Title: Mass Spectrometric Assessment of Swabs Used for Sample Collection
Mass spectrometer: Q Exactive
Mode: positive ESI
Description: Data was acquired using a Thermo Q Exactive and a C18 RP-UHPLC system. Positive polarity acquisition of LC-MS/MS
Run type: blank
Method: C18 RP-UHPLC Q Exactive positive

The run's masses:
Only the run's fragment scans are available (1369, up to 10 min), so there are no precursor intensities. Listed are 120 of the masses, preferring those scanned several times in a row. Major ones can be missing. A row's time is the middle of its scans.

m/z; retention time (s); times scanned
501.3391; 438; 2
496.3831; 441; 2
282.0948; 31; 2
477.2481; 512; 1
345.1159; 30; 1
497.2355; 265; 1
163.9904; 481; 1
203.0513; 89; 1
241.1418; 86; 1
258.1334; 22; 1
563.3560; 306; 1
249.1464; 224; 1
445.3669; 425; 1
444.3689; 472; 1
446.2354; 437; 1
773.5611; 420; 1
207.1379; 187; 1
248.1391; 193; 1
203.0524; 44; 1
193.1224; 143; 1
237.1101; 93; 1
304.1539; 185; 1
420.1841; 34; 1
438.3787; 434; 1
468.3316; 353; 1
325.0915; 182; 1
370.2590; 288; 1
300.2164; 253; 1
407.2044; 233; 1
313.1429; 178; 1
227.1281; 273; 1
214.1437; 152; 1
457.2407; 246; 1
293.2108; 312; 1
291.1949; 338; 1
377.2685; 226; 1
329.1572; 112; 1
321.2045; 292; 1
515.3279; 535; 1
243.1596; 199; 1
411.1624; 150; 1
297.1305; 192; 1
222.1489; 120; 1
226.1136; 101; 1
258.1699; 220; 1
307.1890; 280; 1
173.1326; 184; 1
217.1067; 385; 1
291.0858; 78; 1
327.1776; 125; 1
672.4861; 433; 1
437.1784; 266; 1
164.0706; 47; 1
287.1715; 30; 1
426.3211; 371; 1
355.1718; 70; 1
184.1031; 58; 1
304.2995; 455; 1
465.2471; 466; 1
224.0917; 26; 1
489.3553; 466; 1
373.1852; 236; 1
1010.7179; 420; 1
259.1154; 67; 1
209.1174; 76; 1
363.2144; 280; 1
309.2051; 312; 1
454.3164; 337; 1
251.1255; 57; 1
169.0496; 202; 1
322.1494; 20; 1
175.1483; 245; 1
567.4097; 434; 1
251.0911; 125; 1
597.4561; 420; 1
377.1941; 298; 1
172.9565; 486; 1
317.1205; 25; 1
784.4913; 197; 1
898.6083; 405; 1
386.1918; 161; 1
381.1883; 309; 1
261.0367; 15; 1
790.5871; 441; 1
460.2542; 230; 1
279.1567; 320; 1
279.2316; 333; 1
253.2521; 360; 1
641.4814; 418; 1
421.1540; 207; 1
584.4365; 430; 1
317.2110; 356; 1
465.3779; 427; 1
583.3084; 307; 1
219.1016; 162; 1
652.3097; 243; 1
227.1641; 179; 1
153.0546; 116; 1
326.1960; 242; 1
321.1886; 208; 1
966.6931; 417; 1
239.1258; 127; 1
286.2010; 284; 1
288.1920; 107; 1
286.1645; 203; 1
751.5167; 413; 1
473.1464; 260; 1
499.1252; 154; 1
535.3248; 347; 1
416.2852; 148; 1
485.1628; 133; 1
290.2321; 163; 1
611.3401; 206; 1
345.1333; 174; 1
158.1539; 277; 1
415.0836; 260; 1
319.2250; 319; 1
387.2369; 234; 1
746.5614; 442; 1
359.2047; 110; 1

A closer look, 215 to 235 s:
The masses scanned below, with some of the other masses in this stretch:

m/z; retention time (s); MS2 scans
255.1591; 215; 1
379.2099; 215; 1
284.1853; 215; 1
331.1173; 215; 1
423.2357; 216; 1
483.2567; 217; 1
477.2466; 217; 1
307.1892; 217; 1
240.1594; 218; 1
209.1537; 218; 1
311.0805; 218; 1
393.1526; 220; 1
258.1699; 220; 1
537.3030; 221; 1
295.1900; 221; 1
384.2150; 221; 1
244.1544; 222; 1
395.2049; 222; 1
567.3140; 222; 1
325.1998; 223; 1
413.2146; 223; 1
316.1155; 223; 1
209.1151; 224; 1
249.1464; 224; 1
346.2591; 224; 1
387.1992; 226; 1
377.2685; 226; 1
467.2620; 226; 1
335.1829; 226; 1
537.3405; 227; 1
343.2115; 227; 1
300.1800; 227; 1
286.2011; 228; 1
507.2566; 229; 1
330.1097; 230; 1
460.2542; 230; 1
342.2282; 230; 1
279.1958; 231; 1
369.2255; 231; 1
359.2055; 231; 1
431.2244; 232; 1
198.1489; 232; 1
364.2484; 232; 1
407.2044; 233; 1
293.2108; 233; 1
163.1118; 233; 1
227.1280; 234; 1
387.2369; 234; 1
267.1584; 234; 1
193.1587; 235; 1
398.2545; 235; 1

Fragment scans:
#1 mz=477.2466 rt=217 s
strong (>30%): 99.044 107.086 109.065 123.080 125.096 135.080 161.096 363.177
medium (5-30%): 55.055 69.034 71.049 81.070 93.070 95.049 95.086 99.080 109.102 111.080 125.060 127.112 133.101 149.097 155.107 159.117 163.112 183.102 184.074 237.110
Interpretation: Small ions: 163.112 C11H15O+, 159.117 C12H15+, 155.107 C9H15O2+, 149.097 C10H13O+, 135.080 C9H11O+, 133.101 C10H13+, 127.112 C8H15O+, 125.096 C8H13O+, 125.060 C7H9O2+, 123.080 C8H11O+, 111.080 C7H11O+, 109.102 C8H13+, 109.065 C7H9O+, 107.086 C8H11+, 99.080 C6H11O+, 99.044 C5H7O2+, 95.086 C7H11+, 95.049 C6H7O+, 93.070 C7H9+, 81.070 C6H9+, 71.049 C4H7O+, 69.034 C4H5O+, 55.055 C4H7+.

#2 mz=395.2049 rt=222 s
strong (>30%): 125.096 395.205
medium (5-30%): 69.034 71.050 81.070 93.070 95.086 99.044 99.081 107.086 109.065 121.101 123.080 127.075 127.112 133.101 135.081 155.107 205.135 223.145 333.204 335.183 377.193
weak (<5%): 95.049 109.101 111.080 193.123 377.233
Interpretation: Neutral losses: C2H4O2 to 335.183. Small ions: 155.107 C9H15O2+, 135.081 C9H11O+, 133.101 C10H13+, 127.112 C8H15O+, 127.075 C7H11O2+, 125.096 C8H13O+, 123.080 C8H11O+, 121.101 C9H13+, 111.080 C7H11O+, 109.101 C8H13+, 109.065 C7H9O+, 107.086 C8H11+, 99.081 C6H11O+, 99.044 C5H7O2+, 95.086 C7H11+, 95.049 C6H7O+, 93.070 C7H9+, 81.070 C6H9+, 71.050 C4H7O+, 69.034 C4H5O+.

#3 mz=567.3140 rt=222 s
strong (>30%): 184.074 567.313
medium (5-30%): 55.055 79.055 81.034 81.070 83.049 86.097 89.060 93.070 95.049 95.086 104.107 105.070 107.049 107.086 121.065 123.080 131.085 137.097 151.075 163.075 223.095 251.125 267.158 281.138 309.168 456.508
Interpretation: Small ions: 131.085 C10H11+, 123.080 C8H11O+, 121.065 C8H9O+, 107.086 C8H11+, 107.049 C7H7O+, 105.070 C8H9+, 104.107 C5H14NO+, 95.086 C7H11+, 95.049 C6H7O+, 93.070 C7H9+, 89.060 C4H9O2+, 86.097 C5H12N+, 83.049 C5H7O+, 81.070 C6H9+, 81.034 C5H5O+, 79.055 C6H7+, 55.055 C4H7+. Possible markers: 104.107 (choline).

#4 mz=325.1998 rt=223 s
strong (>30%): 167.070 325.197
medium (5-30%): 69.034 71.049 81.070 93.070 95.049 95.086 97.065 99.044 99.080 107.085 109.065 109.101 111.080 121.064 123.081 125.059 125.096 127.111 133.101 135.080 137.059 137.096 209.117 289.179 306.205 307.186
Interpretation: Neutral losses: 2 H2O to 289.179. Ranked ion formulas (unconfirmed): C18H29O5+, score 0.84. Under C18H29O5+: fragment formulas: 209.117 C12H17O3+, 167.070 C9H11O3+, 137.096 C9H13O+, 137.059 C8H9O2+, 135.080 C9H11O+, 133.101 C10H13+, 127.111 C8H15O+, 125.096 C8H13O+, 125.059 C7H9O2+, 123.081 C8H11O+, 121.064 C8H9O+, 111.080 C7H11O+, 109.101 C8H13+, 109.065 C7H9O+, 107.085 C8H11+, 99.080 C6H11O+, 99.044 C5H7O2+, 97.065 C6H9O+, 95.086 C7H11+, 95.049 C6H7O+, 93.070 C7H9+, 81.070 C6H9+, 71.049 C4H7O+, 69.034 C4H5O+.

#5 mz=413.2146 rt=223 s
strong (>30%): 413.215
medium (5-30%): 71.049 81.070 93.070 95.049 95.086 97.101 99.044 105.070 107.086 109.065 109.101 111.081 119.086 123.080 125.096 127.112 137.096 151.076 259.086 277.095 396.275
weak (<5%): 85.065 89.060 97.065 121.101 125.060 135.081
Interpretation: Small ions: 151.076 C9H11O2+, 137.096 C9H13O+, 135.081 C9H11O+, 127.112 C8H15O+, 125.096 C8H13O+, 125.060 C7H9O2+, 123.080 C8H11O+, 121.101 C9H13+, 119.086 C9H11+, 111.081 C7H11O+, 109.101 C8H13+, 109.065 C7H9O+, 107.086 C8H11+, 105.070 C8H9+, 99.044 C5H7O2+, 97.101 C7H13+, 97.065 C6H9O+, 95.086 C7H11+, 95.049 C6H7O+, 93.070 C7H9+, 89.060 C4H9O2+, 85.065 C5H9O+, 81.070 C6H9+, 71.049 C4H7O+. Possible markers: 89.060 (polyethylene glycol unit).

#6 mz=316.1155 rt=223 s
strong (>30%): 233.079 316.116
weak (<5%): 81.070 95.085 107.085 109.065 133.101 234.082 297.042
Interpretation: Tentative composition C15H19NNaO5+. This ion alone may not settle the call. Confidence 0.87.
Fragment ions: m/z 81.070 C6H9+; m/z 95.085 C7H11+; m/z 107.085 C8H11+; m/z 109.065 C7H9O+; m/z 133.101 C10H13+; m/z 233.079 C11H14NaO4+ (loss of C4H5NO); m/z 316.116 C15H19NNaO5+ (precursor)

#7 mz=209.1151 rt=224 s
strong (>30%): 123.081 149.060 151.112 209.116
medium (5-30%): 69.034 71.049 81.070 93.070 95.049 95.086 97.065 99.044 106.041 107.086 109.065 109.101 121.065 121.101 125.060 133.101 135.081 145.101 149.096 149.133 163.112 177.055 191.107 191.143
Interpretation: Tentative composition C10H18NaO3+. This spectrum alone may not be enough to confirm it. Confidence 0.70.
Fragment ions: m/z 69.034 C4H5O+; m/z 71.049 C4H7O+; m/z 81.070 C6H9+; m/z 93.070 C7H9+; m/z 95.049 C6H7O+; m/z 95.086 C7H11+; m/z 97.065 C6H9O+; m/z 99.044 C5H7O2+; m/z 107.086 C8H11+; m/z 109.065 C7H9O+; m/z 109.101 C8H13+; m/z 121.065 C8H9O+; m/z 121.101 C9H13+; m/z 123.081 C8H11O+; m/z 125.060 C7H9O2+; m/z 133.101 C10H13+; m/z 135.081 C9H11O+; m/z 149.096 C10H13O+; m/z 151.112 C10H15O+; m/z 209.116 C10H18NaO3+ (precursor)

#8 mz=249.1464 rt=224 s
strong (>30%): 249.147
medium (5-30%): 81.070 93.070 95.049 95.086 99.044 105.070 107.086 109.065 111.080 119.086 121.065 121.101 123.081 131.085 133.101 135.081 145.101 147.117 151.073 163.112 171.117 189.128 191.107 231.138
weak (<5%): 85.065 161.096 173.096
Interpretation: Small ions: 123.081 C8H11O+, 121.101 C9H13+, 111.080 C7H11O+, 109.065 C7H9O+, 107.086 C8H11+, 99.044 C5H7O2+, 95.086 C7H11+, 95.049 C6H7O+, 93.070 C7H9+, 85.065 C5H9O+, 81.070 C6H9+. Ranked ion formulas (unconfirmed): C13H22NaO3+, score 0.09.

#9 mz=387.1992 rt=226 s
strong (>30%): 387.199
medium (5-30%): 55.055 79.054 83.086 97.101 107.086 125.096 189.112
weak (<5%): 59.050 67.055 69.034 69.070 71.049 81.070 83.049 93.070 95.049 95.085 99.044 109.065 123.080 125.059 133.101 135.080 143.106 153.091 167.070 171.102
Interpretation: Small ions: 171.102 C9H15O3+, 143.106 C8H15O2+, 135.080 C9H11O+, 133.101 C10H13+, 125.096 C8H13O+, 125.059 C7H9O2+, 123.080 C8H11O+, 109.065 C7H9O+, 107.086 C8H11+, 99.044 C5H7O2+, 97.101 C7H13+, 95.085 C7H11+, 95.049 C6H7O+, 93.070 C7H9+, 83.086 C6H11+, 83.049 C5H7O+, 81.070 C6H9+, 79.054 C6H7+, 71.049 C4H7O+, 69.070 C5H9+, 69.034 C4H5O+, 67.055 C5H7+, 59.050 C3H7O+, 55.055 C4H7+.

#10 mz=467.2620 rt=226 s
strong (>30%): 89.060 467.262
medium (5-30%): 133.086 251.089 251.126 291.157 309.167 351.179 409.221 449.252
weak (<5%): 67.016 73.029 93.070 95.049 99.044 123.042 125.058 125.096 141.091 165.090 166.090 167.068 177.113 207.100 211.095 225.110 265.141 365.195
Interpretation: C23H40NaO8+; most likely C23H40O8 as [M+Na]+. No structure assigned. Confidence 0.93.
Fragment ions: m/z 67.016 C2H4NaO+; m/z 73.029 C3H5O2+; m/z 89.060 C4H9O2+; m/z 93.070 C7H9+; m/z 95.049 C6H7O+; m/z 99.044 C5H7O2+; m/z 123.042 C5H8NaO2+; m/z 125.058 C5H10NaO2+; m/z 125.096 C8H13O+; m/z 133.086 C6H13O3+; m/z 141.091 C8H13O2+; m/z 165.090 C10H13O2+; m/z 167.068 C7H12NaO3+; m/z 177.113 C8H17O4+; m/z 207.100 C10H16NaO3+; m/z 211.095 C9H16NaO4+; m/z 225.110 C10H18NaO4+; m/z 251.089 C11H16NaO5+; m/z 251.126 C12H20NaO4+; m/z 265.141 C13H22NaO4+; m/z 291.157 C15H24NaO4+; m/z 309.167 C15H26NaO5+; m/z 351.179 C17H28NaO6+; m/z 365.195 C18H30NaO6+; m/z 449.252 C23H38NaO7+ (loss of H2O); m/z 467.262 C23H40NaO8+ (precursor)

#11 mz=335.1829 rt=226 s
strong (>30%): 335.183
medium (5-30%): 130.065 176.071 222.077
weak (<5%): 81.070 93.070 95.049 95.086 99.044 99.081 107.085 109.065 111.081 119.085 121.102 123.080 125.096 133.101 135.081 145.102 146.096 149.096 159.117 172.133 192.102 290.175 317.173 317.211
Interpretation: Tentative composition C17H28NaO5+. This scan alone may not settle the call.

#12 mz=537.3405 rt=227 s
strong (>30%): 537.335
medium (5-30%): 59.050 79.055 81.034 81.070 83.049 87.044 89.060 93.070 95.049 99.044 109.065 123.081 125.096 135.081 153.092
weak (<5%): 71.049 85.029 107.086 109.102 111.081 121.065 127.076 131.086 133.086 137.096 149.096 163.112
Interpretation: Small ions: 163.112 C11H15O+, 149.096 C10H13O+, 137.096 C9H13O+, 135.081 C9H11O+, 133.086 C6H13O3+, 131.086 C10H11+, 125.096 C8H13O+, 123.081 C8H11O+, 121.065 C8H9O+, 111.081 C7H11O+, 109.102 C8H13+, 109.065 C7H9O+, 107.086 C8H11+, 99.044 C5H7O2+, 95.049 C6H7O+, 93.070 C7H9+, 89.060 C4H9O2+, 87.044 C4H7O2+, 85.029 C4H5O2+, 83.049 C5H7O+, 81.070 C6H9+, 81.034 C5H5O+, 79.055 C6H7+, 71.049 C4H7O+, 59.050 C3H7O+. Possible markers: 133.086 (polyethylene glycol unit), 89.060 (polyethylene glycol unit).

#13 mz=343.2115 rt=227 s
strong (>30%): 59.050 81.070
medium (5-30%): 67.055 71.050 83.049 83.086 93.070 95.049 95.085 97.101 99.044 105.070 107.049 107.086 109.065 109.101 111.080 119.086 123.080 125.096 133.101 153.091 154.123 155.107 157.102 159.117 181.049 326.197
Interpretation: Tentative composition C18H31O6+. This ion alone may not settle the call. Confidence 0.64.
Fragment ions: m/z 59.050 C3H7O+; m/z 67.055 C5H7+; m/z 71.050 C4H7O+; m/z 81.070 C6H9+; m/z 83.049 C5H7O+; m/z 83.086 C6H11+; m/z 93.070 C7H9+; m/z 95.049 C6H7O+; m/z 95.085 C7H11+; m/z 97.101 C7H13+; m/z 99.044 C5H7O2+; m/z 105.070 C8H9+; m/z 107.049 C7H7O+; m/z 107.086 C8H11+; m/z 109.065 C7H9O+; m/z 109.101 C8H13+; m/z 111.080 C7H11O+; m/z 119.086 C9H11+; m/z 123.080 C8H11O+; m/z 125.096 C8H13O+; m/z 133.101 C10H13+; m/z 153.091 C9H13O2+; m/z 155.107 C9H15O2+; m/z 157.102 C12H13+; m/z 159.117 C12H15+; m/z 181.049 C9H9O4+

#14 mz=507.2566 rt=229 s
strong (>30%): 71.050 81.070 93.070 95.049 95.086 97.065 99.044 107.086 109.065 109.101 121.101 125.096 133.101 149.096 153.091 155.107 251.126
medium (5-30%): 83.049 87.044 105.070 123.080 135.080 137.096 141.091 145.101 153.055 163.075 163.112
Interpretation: C25H40NaO9+; most likely C25H40O9 as [M+Na]+. No structure assigned. This scan alone may not settle the call. Confidence 0.72.
Fragment ions: m/z 71.050 C4H7O+; m/z 81.070 C6H9+; m/z 83.049 C5H7O+; m/z 87.044 C4H7O2+; m/z 93.070 C7H9+; m/z 95.049 C6H7O+; m/z 95.086 C7H11+; m/z 97.065 C6H9O+; m/z 99.044 C5H7O2+; m/z 105.070 C8H9+; m/z 107.086 C8H11+; m/z 109.065 C7H9O+; m/z 109.101 C8H13+; m/z 121.101 C9H13+; m/z 123.080 C8H11O+; m/z 125.096 C8H13O+; m/z 133.101 C10H13+; m/z 135.080 C9H11O+; m/z 137.096 C9H13O+; m/z 141.091 C8H13O2+; m/z 145.101 C11H13+; m/z 149.096 C10H13O+; m/z 153.055 C8H9O3+; m/z 153.091 C9H13O2+; m/z 155.107 C9H15O2+; m/z 163.075 C10H11O2+; m/z 163.112 C11H15O+; m/z 251.126 C12H20NaO4+

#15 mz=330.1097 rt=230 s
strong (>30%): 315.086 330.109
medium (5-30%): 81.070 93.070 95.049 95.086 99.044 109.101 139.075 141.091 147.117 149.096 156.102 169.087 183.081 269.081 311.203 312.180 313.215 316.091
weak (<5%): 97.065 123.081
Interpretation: Ranked ion formulas (unconfirmed): C14H21NO6P+, score 0.51. Under C14H21NO6P+: fragment formulas: 183.081 C13H11O+, 169.087 C9H13O3+, 156.102 C8H14NO2+, 149.096 C10H13O+, 147.117 C11H15+, 141.091 C8H13O2+, 139.075 C8H11O2+, 123.081 C8H11O+, 109.101 C8H13+, 99.044 C5H7O2+, 97.065 C6H9O+, 95.086 C7H11+, 95.049 C6H7O+, 93.070 C7H9+, 81.070 C6H9+.

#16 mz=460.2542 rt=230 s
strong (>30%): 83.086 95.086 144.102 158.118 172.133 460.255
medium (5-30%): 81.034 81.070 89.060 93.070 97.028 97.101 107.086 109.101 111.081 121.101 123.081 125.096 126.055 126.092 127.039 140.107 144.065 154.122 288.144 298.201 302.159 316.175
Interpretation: Tentative composition C22H38NO9+. This scan alone may not settle the call. Confidence 0.77.
Fragment ions: m/z 81.034 C5H5O+; m/z 81.070 C6H9+; m/z 83.086 C6H11+; m/z 89.060 C4H9O2+; m/z 93.070 C7H9+; m/z 95.086 C7H11+; m/z 97.028 C5H5O2+; m/z 97.101 C7H13+; m/z 107.086 C8H11+; m/z 109.101 C8H13+; m/z 111.081 C7H11O+; m/z 121.101 C9H13+; m/z 123.081 C8H11O+; m/z 125.096 C8H13O+; m/z 126.055 C6H8NO2+; m/z 126.092 C7H12NO+; m/z 127.039 C6H7O3+; m/z 140.107 C8H14NO+; m/z 144.065 C6H10NO3+; m/z 144.102 C7H14NO2+; m/z 154.122 C9H16NO+; m/z 158.118 C8H16NO2+; m/z 172.133 C9H18NO2+; m/z 288.144 C13H22NO6+; m/z 298.201 C16H28NO4+; m/z 302.159 C14H24NO6+; m/z 316.175 C15H26NO6+; m/z 460.255 C22H38NO9+ (precursor)

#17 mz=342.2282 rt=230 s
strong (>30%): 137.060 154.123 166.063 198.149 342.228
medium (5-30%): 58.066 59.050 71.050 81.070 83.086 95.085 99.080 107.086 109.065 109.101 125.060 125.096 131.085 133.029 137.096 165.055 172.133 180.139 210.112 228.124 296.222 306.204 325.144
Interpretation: The ion is C18H32NO5+. This scan alone may not settle the call. Confidence 0.93.
Fragment ions: m/z 59.050 C3H7O+; m/z 71.050 C4H7O+; m/z 81.070 C6H9+; m/z 83.086 C6H11+; m/z 95.085 C7H11+; m/z 99.080 C6H11O+; m/z 107.086 C8H11+; m/z 109.065 C7H9O+; m/z 109.101 C8H13+; m/z 125.060 C7H9O2+; m/z 125.096 C8H13O+; m/z 131.085 C10H11+; m/z 133.029 C8H5O2+; m/z 137.060 C8H9O2+; m/z 137.096 C9H13O+; m/z 154.123 C9H16NO+; m/z 165.055 C9H9O3+; m/z 166.063 C9H10O3+•; m/z 172.133 C9H18NO2+; m/z 180.139 C11H18NO+; m/z 198.149 C11H20NO2+; m/z 210.112 C11H16NO3+; m/z 228.124 C11H18NO4+; m/z 296.222 C17H30NO3+ (loss of CH2O2); m/z 342.228 C18H32NO5+ (precursor)

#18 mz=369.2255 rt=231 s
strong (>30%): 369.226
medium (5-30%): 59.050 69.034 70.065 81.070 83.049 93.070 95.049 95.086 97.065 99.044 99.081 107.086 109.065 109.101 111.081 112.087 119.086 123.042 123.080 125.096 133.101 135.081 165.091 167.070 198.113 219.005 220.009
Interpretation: Small ions: 135.081 C9H11O+, 133.101 C10H13+, 125.096 C8H13O+, 123.080 C8H11O+, 119.086 C9H11+, 112.087 C5H10N3+, 111.081 C7H11O+, 109.101 C8H13+, 109.065 C7H9O+, 107.086 C8H11+, 99.081 C6H11O+, 99.044 C5H7O2+, 97.065 C6H9O+, 95.086 C7H11+, 95.049 C6H7O+, 93.070 C7H9+, 83.049 C5H7O+, 81.070 C6H9+, 70.065 C4H8N+, 69.034 C4H5O+, 59.050 C3H7O+. Possible markers: 70.065 (proline immonium).

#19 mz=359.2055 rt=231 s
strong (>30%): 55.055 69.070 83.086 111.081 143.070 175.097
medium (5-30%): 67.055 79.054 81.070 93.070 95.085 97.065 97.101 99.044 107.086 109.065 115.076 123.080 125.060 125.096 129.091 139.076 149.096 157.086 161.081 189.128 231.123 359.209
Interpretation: Tentative composition C18H31O7+. Confidence 0.57.
Candidates for C18H30O7 [M+H]+, with the chance of each: 9-[(8-carboxyoctanoyl)oxy]-9-oxononanoic acid, O=C(O)CCCCCCCC(=O)OC(=O)CCCCCCCC(=O)O (16%); something else (84%)
Fragment ions: m/z 55.055 C4H7+; m/z 67.055 C5H7+; m/z 69.070 C5H9+; m/z 79.054 C6H7+; m/z 81.070 C6H9+; m/z 83.086 C6H11+; m/z 93.070 C7H9+; m/z 95.085 C7H11+; m/z 97.065 C6H9O+; m/z 97.101 C7H13+; m/z 99.044 C5H7O2+; m/z 107.086 C8H11+; m/z 109.065 C7H9O+; m/z 111.081 C7H11O+; m/z 115.076 C6H11O2+; m/z 123.080 C8H11O+; m/z 125.060 C7H9O2+; m/z 125.096 C8H13O+; m/z 129.091 C7H13O2+; m/z 139.076 C8H11O2+; m/z 143.070 C7H11O3+; m/z 149.096 C10H13O+; m/z 157.086 C8H13O3+; m/z 161.081 C7H13O4+; m/z 175.097 C8H15O4+; m/z 189.128 C13H17O+; m/z 231.123 C11H19O5+; m/z 359.209 C18H31O7+ (precursor)

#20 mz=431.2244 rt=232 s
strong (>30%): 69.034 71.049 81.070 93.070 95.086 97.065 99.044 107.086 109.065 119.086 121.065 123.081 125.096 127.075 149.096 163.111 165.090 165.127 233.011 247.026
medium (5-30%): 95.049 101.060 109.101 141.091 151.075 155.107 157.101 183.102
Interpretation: Small ions: 157.101 C12H13+, 155.107 C9H15O2+, 149.096 C10H13O+, 141.091 C8H13O2+, 127.075 C7H11O2+, 125.096 C8H13O+, 123.081 C8H11O+, 121.065 C8H9O+, 119.086 C9H11+, 109.101 C8H13+, 109.065 C7H9O+, 107.086 C8H11+, 101.060 C5H9O2+, 99.044 C5H7O2+, 97.065 C6H9O+, 95.086 C7H11+, 95.049 C6H7O+, 93.070 C7H9+, 81.070 C6H9+, 71.049 C4H7O+, 69.034 C4H5O+.

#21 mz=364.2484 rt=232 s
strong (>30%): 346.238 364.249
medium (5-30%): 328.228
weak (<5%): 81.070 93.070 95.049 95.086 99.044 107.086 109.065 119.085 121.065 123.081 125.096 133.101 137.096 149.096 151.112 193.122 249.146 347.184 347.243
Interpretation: The ion is C21H34NO4+. Confidence 1.00.
Fragment ions: m/z 81.070 C6H9+; m/z 93.070 C7H9+; m/z 95.049 C6H7O+; m/z 95.086 C7H11+; m/z 99.044 C5H7O2+; m/z 107.086 C8H11+; m/z 109.065 C7H9O+; m/z 119.085 C9H11+; m/z 121.065 C8H9O+; m/z 123.081 C8H11O+; m/z 125.096 C8H13O+; m/z 133.101 C10H13+; m/z 137.096 C9H13O+; m/z 149.096 C10H13O+; m/z 151.112 C10H15O+; m/z 193.122 C12H17O2+; m/z 328.228 C21H30NO2+ (loss of 2 H2O); m/z 346.238 C21H32NO3+ (loss of H2O); m/z 364.249 C21H34NO4+ (precursor)

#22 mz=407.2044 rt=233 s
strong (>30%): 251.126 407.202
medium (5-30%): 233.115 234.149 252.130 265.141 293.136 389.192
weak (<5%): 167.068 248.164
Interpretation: Tentative composition C20H32NaO7+. Confidence 0.71.
Fragment ions: m/z 167.068 C7H12NaO3+; m/z 233.115 C12H18NaO3+; m/z 251.126 C12H20NaO4+; m/z 265.141 C13H22NaO4+; m/z 293.136 C14H22NaO5+; m/z 407.202 C20H32NaO7+ (precursor)

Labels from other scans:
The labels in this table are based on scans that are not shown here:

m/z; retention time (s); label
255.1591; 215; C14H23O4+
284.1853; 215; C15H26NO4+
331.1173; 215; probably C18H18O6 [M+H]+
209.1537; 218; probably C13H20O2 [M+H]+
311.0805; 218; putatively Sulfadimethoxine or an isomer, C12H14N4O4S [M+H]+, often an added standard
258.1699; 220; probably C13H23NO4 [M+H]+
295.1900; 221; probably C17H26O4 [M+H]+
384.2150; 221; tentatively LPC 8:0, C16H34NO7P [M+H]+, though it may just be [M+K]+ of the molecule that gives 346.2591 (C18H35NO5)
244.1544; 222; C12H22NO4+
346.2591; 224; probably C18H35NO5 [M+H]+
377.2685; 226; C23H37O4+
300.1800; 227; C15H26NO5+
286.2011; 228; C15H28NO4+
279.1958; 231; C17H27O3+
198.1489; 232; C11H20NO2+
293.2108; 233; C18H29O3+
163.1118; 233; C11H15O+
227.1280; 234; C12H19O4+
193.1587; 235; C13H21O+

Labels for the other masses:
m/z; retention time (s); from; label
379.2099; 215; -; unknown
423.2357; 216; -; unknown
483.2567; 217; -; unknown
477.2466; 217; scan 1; unknown
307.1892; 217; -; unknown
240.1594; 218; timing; probably [M+H-H2O]+ of the molecule that gives 258.1699 (C13H23NO4)
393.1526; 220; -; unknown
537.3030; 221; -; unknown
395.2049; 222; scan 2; unknown
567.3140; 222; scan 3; unknown
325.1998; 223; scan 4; unknown
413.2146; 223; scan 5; unknown
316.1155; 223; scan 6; tentatively C15H19NNaO5+
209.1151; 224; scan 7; tentatively C10H18NaO3+
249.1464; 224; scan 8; unknown
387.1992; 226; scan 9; unknown
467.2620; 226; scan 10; probably C23H40O8 [M+Na]+
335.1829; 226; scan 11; tentatively C17H28NaO5+
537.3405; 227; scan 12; unknown
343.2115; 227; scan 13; tentatively C18H31O6+
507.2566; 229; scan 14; probably C25H40O9 [M+Na]+
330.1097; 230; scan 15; unknown
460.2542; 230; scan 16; tentatively C22H38NO9+
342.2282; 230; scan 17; probably C18H32NO5+
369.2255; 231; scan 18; unknown
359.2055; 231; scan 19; tentatively C18H31O7+
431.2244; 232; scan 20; unknown
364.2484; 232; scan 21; C21H34NO4+
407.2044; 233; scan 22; tentatively C20H32NaO7+
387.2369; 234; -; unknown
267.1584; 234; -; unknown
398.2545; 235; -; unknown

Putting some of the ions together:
- At 220 s, 2 masses probably come from one molecule, C13H23NO4: 258.1699 [M+H]+ and 240.1594 [M+H-H2O]+.